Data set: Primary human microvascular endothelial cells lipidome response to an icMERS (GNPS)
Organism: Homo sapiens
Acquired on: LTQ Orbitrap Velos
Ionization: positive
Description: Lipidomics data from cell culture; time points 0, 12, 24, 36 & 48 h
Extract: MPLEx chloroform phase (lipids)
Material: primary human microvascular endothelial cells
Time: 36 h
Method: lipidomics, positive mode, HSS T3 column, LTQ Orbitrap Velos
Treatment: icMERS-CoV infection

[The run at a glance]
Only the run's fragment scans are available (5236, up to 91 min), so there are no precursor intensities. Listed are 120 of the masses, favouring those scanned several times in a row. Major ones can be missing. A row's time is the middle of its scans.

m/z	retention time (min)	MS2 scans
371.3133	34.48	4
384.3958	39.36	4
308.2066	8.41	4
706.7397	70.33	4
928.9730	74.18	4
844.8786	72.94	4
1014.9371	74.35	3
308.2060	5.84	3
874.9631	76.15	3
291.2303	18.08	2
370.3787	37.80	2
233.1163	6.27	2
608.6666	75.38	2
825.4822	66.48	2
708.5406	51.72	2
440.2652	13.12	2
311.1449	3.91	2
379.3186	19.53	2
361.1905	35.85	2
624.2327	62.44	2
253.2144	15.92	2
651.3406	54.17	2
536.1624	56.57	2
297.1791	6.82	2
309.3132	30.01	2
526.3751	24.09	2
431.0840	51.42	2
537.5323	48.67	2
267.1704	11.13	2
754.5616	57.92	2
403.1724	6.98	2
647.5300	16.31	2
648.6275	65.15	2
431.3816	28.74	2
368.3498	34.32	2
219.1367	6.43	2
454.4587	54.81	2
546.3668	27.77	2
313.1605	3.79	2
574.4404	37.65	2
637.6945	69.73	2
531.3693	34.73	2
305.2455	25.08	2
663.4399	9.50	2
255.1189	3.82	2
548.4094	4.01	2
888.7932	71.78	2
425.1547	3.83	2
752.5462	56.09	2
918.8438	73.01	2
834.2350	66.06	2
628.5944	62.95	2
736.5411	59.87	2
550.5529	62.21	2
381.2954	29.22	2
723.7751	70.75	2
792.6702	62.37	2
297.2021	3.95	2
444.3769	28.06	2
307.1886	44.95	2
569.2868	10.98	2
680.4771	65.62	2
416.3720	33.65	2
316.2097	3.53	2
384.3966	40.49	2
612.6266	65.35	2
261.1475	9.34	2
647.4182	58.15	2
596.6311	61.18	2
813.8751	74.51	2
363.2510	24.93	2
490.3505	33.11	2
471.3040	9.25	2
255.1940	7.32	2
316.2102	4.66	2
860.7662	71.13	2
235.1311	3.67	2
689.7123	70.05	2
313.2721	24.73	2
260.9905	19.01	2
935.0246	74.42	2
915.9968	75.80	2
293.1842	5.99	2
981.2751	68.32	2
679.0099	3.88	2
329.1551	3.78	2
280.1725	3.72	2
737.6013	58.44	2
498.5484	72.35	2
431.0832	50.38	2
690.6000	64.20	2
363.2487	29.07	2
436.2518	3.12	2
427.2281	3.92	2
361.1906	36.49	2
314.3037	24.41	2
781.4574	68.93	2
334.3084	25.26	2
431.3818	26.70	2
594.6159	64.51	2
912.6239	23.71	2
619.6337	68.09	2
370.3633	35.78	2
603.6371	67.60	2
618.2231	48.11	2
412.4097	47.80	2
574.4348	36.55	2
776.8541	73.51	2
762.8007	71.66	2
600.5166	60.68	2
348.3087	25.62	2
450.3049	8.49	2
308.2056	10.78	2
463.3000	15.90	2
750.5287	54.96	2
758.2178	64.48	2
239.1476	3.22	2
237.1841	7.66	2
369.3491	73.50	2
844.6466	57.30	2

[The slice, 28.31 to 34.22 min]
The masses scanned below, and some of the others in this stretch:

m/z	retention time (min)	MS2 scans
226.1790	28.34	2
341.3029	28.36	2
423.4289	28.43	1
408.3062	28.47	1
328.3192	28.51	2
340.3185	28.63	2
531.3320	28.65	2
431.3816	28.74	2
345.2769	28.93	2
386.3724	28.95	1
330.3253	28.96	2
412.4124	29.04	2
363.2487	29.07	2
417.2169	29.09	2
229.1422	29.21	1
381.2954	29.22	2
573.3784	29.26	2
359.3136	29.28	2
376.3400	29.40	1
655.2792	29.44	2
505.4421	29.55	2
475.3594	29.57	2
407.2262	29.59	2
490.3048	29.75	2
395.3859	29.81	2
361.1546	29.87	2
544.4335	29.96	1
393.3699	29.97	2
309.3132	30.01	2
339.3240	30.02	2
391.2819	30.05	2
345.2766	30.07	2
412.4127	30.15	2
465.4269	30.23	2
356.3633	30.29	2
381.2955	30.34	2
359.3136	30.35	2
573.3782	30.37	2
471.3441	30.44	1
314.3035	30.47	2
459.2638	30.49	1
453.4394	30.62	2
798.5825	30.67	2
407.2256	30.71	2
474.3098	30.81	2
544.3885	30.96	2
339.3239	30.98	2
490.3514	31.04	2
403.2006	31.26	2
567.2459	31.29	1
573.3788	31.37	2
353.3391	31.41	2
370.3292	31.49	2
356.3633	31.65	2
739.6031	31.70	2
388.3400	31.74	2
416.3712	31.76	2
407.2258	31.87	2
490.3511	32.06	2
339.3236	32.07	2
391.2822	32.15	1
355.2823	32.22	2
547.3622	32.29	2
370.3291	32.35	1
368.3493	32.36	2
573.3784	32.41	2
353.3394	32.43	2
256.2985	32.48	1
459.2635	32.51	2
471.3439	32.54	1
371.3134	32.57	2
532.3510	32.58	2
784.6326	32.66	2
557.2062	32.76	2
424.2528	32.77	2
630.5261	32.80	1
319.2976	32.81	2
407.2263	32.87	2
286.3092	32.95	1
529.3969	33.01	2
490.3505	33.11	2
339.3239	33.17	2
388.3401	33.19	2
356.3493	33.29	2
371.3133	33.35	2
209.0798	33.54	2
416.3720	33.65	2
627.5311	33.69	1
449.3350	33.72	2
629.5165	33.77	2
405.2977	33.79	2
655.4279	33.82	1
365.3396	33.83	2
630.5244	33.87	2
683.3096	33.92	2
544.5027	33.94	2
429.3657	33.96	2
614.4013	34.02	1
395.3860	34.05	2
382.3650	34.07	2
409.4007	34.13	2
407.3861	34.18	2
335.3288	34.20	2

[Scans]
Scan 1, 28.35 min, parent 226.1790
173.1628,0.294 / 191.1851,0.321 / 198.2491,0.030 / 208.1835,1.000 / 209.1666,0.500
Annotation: Tentative composition C13H24NO2+. A better scan would help confirm this. Some main peaks are unassigned, so the spectrum may be mixed.

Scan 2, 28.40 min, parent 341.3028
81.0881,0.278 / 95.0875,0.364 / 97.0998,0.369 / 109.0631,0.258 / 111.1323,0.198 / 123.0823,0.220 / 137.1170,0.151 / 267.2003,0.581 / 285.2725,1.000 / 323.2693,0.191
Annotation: Tentative composition C21H41O3+. A better scan would help confirm this.

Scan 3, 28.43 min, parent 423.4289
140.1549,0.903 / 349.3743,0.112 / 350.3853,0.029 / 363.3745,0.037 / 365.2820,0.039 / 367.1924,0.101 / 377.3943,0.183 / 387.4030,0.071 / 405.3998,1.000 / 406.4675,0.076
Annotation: Composition C27H55N2O+; not identified further. A better scan would help confirm this.

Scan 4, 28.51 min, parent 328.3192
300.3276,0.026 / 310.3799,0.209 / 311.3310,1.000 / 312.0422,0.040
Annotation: Composition C20H42NO2+; not identified further. Some main peaks are unassigned, so the spectrum may be mixed.

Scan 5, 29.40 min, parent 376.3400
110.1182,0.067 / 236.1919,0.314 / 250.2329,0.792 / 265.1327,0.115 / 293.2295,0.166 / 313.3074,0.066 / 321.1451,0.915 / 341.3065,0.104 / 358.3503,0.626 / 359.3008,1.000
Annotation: Tentative composition C21H46NO4+.

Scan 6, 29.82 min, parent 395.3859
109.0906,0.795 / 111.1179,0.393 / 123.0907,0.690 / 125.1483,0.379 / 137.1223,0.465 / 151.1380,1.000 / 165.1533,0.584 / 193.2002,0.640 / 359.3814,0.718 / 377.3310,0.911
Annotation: Composition C26H51O2+; not identified further. A better scan would help confirm this. Some main peaks are unassigned, so the spectrum may be mixed.

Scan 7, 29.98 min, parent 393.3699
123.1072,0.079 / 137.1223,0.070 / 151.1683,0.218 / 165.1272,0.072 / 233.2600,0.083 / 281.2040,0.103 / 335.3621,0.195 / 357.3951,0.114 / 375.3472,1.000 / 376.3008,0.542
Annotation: Tentative composition C26H49O2+. A better scan would help confirm this. Some main peaks are unassigned, so the spectrum may be mixed.

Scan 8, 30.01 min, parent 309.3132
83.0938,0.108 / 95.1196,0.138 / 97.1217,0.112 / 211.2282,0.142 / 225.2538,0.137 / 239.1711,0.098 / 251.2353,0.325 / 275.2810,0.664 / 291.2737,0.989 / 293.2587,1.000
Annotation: Composition C21H41O+; not identified further. A better scan would help confirm this. Some main peaks are unassigned, so the spectrum may be mixed.

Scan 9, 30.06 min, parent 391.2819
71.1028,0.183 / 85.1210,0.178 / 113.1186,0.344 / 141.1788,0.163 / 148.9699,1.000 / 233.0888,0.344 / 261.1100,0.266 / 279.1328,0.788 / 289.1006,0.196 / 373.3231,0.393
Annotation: Tentative composition C24H39O4+. A better scan would help confirm this. Some main peaks are unassigned, so the spectrum may be mixed.

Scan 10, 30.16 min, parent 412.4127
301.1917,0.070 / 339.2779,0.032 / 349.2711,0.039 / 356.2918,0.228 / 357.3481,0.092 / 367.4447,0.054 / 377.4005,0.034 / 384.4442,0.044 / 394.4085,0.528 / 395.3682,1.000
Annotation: Tentative composition C26H54NO2+. Some main peaks are unassigned, so the spectrum may be mixed.

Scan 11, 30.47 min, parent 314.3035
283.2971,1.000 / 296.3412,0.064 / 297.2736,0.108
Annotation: Composition C19H40NO2+; not identified further.

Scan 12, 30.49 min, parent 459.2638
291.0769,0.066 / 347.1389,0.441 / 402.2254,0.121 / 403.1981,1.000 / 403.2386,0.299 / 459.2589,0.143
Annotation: Formula candidates: C29H35N2O3+ 0.25. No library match.

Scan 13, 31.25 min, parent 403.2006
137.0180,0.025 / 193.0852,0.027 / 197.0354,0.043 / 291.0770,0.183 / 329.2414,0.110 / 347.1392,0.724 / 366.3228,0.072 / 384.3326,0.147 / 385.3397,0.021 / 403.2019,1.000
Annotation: Tentative composition C23H32O4P+.
Peaks: 197.0354 = C9H10O3P+; 291.0770 = C15H16O4P+; 347.1392 = C19H24O4P+ loss of C4H8; 403.2019 = C23H32O4P+ (precursor)
Chance of each structure for C23H31O4P [M+H]+: Cc1cc2c(c(C(C)(C)C)c1)OP(=O)(O)Oc1c(cc(C)cc1C(C)(C)C)C2 (0.23); not listed (0.77)

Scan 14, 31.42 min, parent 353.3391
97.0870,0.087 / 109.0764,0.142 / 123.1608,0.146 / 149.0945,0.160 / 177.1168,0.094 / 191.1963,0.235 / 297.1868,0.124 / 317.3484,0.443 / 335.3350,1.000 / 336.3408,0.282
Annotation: Composition C23H45O2+; not identified further. A better scan would help confirm this. Some main peaks are unassigned, so the spectrum may be mixed.

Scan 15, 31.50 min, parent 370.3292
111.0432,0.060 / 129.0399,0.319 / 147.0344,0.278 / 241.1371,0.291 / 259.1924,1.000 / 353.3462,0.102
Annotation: Tentative composition C22H44NO3+. A better scan would help confirm this. Some main peaks are unassigned, so the spectrum may be mixed.

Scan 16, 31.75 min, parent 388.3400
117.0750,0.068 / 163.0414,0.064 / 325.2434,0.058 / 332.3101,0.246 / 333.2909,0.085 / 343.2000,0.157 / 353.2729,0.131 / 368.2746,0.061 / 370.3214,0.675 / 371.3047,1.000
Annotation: Tentative composition C22H46NO4+. A better scan would help confirm this.

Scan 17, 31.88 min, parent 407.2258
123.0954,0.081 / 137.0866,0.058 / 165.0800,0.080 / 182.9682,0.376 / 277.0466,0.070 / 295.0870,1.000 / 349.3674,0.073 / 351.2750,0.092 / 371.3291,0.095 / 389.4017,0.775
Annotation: Tentative composition C20H39O4S2+. A better scan would help confirm this. Some main peaks are unassigned, so the spectrum may be mixed.

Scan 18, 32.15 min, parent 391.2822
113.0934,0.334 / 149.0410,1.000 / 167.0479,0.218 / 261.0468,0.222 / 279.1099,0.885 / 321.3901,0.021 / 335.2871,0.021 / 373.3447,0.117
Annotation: Tentative composition C24H39O4+. A better scan would help confirm this. Some main peaks are unassigned, so the spectrum may be mixed.

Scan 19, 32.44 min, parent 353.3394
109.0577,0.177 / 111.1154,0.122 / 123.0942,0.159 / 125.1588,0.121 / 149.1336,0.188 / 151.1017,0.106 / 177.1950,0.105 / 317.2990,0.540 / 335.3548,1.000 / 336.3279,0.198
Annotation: Composition C23H45O2+; not identified further. A better scan would help confirm this. Some main peaks are unassigned, so the spectrum may be mixed.

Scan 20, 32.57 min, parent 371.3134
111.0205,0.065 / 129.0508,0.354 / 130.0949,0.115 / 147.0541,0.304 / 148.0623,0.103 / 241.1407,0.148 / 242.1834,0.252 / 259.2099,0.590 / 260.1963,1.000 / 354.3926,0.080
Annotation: [M+H]+ of C22H42O4; a weak lead is Di(2-ethylhexyl) adipate, CCCCC(CC)COC(=O)CCCCC(=O)OCC(CC)CCCC or something close to it. Some main peaks are unassigned, so the spectrum may be mixed.

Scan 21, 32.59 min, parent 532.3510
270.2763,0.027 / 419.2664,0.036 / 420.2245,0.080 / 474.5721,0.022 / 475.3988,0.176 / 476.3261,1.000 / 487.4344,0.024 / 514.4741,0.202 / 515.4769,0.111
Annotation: Tentative composition C31H51NO4P+. This ion alone may not settle the call.
Peaks: 476.3261 = C28H47NO3P+ loss of C3H4O

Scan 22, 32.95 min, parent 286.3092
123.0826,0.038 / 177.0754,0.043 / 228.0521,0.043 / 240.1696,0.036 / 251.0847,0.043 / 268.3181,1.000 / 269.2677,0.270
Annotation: Tentative composition C18H40NO+.

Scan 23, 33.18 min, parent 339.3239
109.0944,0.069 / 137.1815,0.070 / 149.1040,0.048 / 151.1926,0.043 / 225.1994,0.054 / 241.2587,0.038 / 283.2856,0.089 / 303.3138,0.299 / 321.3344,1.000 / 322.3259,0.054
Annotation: Tentative composition C22H43O2+. Some main peaks are unassigned, so the spectrum may be mixed.

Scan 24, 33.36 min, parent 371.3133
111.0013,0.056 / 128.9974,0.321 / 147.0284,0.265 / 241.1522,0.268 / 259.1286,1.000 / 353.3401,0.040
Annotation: Composition C22H43O4+; not identified further. A better scan would help confirm this. Some main peaks are unassigned, so the spectrum may be mixed.

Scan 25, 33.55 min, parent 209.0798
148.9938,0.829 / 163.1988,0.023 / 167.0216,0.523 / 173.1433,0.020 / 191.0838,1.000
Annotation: Tentative composition C11H13O4+. A better scan would help confirm this. Some main peaks are unassigned, so the spectrum may be mixed.

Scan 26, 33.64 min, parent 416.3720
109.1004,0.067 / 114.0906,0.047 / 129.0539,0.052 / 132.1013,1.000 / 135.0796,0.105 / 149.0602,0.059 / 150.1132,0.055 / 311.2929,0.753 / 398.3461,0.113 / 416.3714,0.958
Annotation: [M+H]+ of C24H49NO4; a weak lead is CCCCCCCCCCCCCCCCCC(=O)OCCN(CCO)CCO or something close to it. Likely class: Fatty Acyls.
Peaks: 109.1004 = C8H13+; 114.0906 = C6H12NO+; 129.0539 = C6H9O3+; 132.1013 = C6H14NO2+; 135.0796 = C9H11O+; 311.2929 = C20H39O2+; 416.3714 = C24H50NO4+ (precursor)
Chance of each structure for C24H49NO4 [M+H]+: CCCCCCCCCCCCCCCCCC(=O)OCCN(CCO)CCO (0.36); not listed (0.64)

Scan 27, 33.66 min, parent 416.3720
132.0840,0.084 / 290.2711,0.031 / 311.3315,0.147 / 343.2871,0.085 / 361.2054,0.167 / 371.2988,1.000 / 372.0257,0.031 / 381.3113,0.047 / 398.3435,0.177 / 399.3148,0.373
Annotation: Composition C24H50NO4+; not identified further. A better scan would help confirm this. Some main peaks are unassigned, so the spectrum may be mixed.

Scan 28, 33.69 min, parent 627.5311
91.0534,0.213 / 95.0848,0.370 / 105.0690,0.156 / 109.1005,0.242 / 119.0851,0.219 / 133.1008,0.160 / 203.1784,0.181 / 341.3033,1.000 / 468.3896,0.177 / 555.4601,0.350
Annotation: Tentative composition C41H71O4+. Likely class: Glycerolipids.
Peaks: 91.0534 = C7H7+; 95.0848 = C7H11+; 105.0690 = C8H9+; 109.1005 = C8H13+; 119.0851 = C9H11+; 133.1008 = C10H13+; 203.1784 = C15H23+; 341.3033 = C21H41O3+

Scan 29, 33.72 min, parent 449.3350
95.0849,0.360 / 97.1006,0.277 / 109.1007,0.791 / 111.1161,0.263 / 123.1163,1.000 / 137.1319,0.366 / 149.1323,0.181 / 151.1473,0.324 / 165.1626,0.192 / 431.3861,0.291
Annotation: Formula candidates: C26H45N2O4+ 0.54. Top candidate: [M+H]+ of C26H44N2O4. Under C26H45N2O4+: assigned ions: 165.1626 C12H21+, 151.1473 C11H19+, 149.1323 C11H17+, 137.1319 C10H17+, 123.1163 C9H15+, 111.1161 C8H15+, 109.1007 C8H13+, 97.1006 C7H13+, 95.0849 C7H11+. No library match.

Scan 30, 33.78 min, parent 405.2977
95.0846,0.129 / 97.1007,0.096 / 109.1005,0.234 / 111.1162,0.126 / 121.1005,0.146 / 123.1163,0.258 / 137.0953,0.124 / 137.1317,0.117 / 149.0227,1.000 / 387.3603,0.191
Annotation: Likely formula C25H40O4 ([M+H]+, ion C25H41O4+).
Peaks: 95.0846 = C7H11+; 97.1007 = C7H13+; 109.1005 = C8H13+; 111.1162 = C8H15+; 121.1005 = C9H13+; 123.1163 = C9H15+; 137.0953 = C9H13O+; 137.1317 = C10H17+; 149.0227 = C8H5O3+

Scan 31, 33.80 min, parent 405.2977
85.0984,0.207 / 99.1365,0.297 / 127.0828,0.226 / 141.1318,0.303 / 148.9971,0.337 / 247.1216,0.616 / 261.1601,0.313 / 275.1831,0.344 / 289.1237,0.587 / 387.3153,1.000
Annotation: Composition C25H41O4+; not identified further. A better scan would help confirm this. Some main peaks are unassigned, so the spectrum may be mixed.

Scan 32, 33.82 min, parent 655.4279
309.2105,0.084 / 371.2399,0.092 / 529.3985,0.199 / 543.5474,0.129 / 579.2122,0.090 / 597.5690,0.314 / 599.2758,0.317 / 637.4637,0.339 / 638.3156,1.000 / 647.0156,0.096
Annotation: Tentative composition C38H59N2O7+. This ion alone may not settle the call. Some main peaks are unassigned, so the spectrum may be mixed.

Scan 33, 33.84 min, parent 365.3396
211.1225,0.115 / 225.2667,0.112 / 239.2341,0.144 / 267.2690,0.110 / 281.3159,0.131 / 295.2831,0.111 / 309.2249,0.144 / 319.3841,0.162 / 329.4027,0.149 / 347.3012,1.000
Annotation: Composition C24H45O2+; not identified further. A better scan would help confirm this. Some main peaks are unassigned, so the spectrum may be mixed.

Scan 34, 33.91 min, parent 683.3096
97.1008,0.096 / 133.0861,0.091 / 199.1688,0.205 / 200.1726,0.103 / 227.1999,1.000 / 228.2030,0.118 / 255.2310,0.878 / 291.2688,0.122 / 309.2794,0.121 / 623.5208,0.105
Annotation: Fragments with one fitting formula: 133.0861 C6H13O3+, 97.1008 C7H13+. Formula: undetermined. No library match.

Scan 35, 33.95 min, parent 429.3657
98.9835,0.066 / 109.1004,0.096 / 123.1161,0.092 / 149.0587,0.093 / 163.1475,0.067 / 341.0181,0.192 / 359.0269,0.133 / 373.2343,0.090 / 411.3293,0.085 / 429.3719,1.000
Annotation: Fragments with one fitting formula: 163.1475 C12H19+, 123.1161 C9H15+, 109.1004 C8H13+. Formula: undetermined. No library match.

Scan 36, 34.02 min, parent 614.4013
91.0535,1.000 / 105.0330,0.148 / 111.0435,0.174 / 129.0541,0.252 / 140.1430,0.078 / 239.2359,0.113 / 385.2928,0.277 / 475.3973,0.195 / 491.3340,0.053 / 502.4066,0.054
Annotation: Likely formula C36H52O7 ([M+NH4]+, ion C36H56NO7+).
Peaks: 91.0535 = C7H7+; 105.0330 = C7H5O+; 111.0435 = C6H7O2+; 129.0541 = C6H9O3+; 239.2359 = C16H31O+; 385.2928 = C22H41O5+; 475.3973 = C30H53NO3+•; 491.3340 = C29H47O6+
Chance of each structure for C36H52O7 [M+NH4]+: CCCCCCCCCCCCCCCC(=O)OCC(O)C1OC(c2ccccc2)OC2COC(c3ccccc3)OC21 (0.18); CC(C)CCCCCCCCCCCCC(=O)OCC(O)C1OC(c2ccccc2)OC2COC(c3ccccc3)OC21 (0.10); not listed (0.72)

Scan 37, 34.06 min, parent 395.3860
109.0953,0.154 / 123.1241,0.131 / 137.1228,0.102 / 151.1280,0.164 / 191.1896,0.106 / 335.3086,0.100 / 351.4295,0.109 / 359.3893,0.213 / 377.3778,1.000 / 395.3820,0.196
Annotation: Tentatively the lipid FA 26:1 (C26H50O2, [M+H]+).

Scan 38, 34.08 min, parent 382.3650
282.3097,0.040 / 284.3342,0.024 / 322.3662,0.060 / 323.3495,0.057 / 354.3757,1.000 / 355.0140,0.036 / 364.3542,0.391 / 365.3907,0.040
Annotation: Composition C24H48NO2+; not identified further. A better scan would help confirm this.

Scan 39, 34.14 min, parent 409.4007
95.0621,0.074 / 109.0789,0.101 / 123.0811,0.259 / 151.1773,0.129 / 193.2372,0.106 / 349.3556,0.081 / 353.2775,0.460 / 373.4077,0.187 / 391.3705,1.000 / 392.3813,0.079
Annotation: Composition C27H53O2+; not identified further. A better scan would help confirm this. Some main peaks are unassigned, so the spectrum may be mixed.

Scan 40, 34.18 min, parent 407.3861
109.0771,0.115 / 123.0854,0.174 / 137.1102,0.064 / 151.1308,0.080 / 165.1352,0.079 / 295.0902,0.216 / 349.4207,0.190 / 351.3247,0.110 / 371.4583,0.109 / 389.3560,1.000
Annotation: Composition C27H51O2+; not identified further. A better scan would help confirm this. Some main peaks are unassigned, so the spectrum may be mixed.

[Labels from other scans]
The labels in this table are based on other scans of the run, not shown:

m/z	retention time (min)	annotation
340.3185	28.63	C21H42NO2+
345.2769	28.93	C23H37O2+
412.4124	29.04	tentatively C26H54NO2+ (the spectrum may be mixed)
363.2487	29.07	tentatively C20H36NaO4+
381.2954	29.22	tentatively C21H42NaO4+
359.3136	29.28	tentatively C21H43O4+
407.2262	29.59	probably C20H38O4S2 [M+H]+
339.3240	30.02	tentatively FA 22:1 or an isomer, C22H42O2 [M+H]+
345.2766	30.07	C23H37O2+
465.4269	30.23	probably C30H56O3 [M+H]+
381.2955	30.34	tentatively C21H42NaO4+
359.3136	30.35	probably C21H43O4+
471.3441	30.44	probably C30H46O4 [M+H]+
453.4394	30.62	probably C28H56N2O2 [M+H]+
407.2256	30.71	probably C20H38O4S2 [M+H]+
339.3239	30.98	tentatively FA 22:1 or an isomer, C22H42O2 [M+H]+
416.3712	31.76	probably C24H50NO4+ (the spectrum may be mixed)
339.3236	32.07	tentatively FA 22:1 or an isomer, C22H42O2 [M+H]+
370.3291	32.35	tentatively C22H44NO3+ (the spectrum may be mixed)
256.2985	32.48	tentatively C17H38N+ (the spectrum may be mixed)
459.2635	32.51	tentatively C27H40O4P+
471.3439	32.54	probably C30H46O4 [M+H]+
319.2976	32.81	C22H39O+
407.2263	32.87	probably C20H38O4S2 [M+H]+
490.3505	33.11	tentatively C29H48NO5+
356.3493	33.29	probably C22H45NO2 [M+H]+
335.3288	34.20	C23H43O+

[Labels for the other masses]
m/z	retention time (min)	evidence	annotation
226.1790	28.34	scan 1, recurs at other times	tentatively C13H24NO2+ (the spectrum may be mixed) (perhaps background, or a peak's tail)
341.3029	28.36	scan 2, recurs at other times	tentatively C21H41O3+ (perhaps background, or a peak's tail)
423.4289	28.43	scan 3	probably C27H55N2O+
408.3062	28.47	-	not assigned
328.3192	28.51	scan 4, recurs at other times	probably C20H42NO2+ (the spectrum may be mixed) (perhaps background, or a peak's tail)
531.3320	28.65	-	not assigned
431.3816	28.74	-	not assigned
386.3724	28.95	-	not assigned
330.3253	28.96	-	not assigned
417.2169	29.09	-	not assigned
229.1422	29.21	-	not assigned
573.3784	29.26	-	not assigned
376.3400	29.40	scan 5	tentatively C21H46NO4+
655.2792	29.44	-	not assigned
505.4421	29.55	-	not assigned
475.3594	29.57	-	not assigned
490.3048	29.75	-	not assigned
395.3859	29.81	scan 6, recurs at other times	probably C26H51O2+ (the spectrum may be mixed) (perhaps background, or a peak's tail)
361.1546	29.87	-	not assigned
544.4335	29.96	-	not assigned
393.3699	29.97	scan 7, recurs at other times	tentatively C26H49O2+ (the spectrum may be mixed) (perhaps background, or a peak's tail)
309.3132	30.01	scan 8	probably C21H41O+ (the spectrum may be mixed)
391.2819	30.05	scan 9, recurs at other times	tentatively C24H39O4+ (the spectrum may be mixed) (perhaps background, or a peak's tail)
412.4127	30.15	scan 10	tentatively C26H54NO2+ (the spectrum may be mixed)
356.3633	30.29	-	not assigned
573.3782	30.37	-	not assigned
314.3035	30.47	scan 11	probably C19H40NO2+
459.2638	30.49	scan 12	not assigned
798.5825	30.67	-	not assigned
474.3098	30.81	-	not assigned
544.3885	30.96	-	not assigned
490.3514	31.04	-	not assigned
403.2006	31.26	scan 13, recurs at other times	tentatively C23H32O4P+ (perhaps background, or a peak's tail)
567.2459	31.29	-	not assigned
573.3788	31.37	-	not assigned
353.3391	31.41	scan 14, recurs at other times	probably C23H45O2+ (the spectrum may be mixed) (perhaps background, or a peak's tail)
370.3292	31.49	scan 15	tentatively C22H44NO3+ (the spectrum may be mixed)
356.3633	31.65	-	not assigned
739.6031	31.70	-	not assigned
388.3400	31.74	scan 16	tentatively C22H46NO4+
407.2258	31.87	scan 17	tentatively C20H39O4S2+ (the spectrum may be mixed)
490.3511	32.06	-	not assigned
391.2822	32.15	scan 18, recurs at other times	tentatively C24H39O4+ (the spectrum may be mixed) (perhaps background, or a peak's tail)
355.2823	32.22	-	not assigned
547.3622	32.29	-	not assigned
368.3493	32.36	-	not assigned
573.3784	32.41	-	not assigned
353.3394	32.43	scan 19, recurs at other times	probably C23H45O2+ (the spectrum may be mixed) (perhaps background, or a peak's tail)
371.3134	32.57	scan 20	tentatively Di(2-ethylhexyl) adipate or an isomer, C22H42O4 [M+H]+ (the spectrum may be mixed), usually a lab contaminant
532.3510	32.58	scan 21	tentatively C31H51NO4P+
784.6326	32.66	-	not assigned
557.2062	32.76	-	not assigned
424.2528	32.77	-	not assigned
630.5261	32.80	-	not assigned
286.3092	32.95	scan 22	tentatively C18H40NO+
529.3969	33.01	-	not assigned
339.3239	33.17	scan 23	tentatively C22H43O2+ (the spectrum may be mixed)
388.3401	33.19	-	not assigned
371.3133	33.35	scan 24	probably C22H43O4+ (the spectrum may be mixed)
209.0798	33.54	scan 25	tentatively C11H13O4+ (the spectrum may be mixed)
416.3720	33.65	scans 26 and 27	tentatively CCCCCCCCCCCCCCCCCC(=O)OCCN(CCO)CCO or an isomer, C24H49NO4 [M+H]+, usually a lab contaminant
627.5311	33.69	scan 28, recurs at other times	tentatively C41H71O4+ (perhaps background, or a peak's tail)
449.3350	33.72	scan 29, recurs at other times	not assigned (perhaps background, or a peak's tail)
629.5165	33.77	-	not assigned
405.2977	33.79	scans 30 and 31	probably C25H40O4 [M+H]+
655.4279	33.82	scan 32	tentatively C38H59N2O7+ (the spectrum may be mixed)
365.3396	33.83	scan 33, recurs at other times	probably C24H45O2+ (the spectrum may be mixed) (perhaps background, or a peak's tail)
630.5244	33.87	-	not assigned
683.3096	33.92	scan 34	not assigned
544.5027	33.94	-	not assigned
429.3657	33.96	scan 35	not assigned
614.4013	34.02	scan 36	probably C36H52O7 [M+NH4]+
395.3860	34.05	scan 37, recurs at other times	tentatively FA 26:1, C26H50O2 [M+H]+ (perhaps background, or a peak's tail)
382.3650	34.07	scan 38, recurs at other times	probably C24H48NO2+ (perhaps background, or a peak's tail)
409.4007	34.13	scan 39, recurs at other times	probably C27H53O2+ (the spectrum may be mixed) (perhaps background, or a peak's tail)
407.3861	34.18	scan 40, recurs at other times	probably C27H51O2+ (the spectrum may be mixed) (perhaps background, or a peak's tail)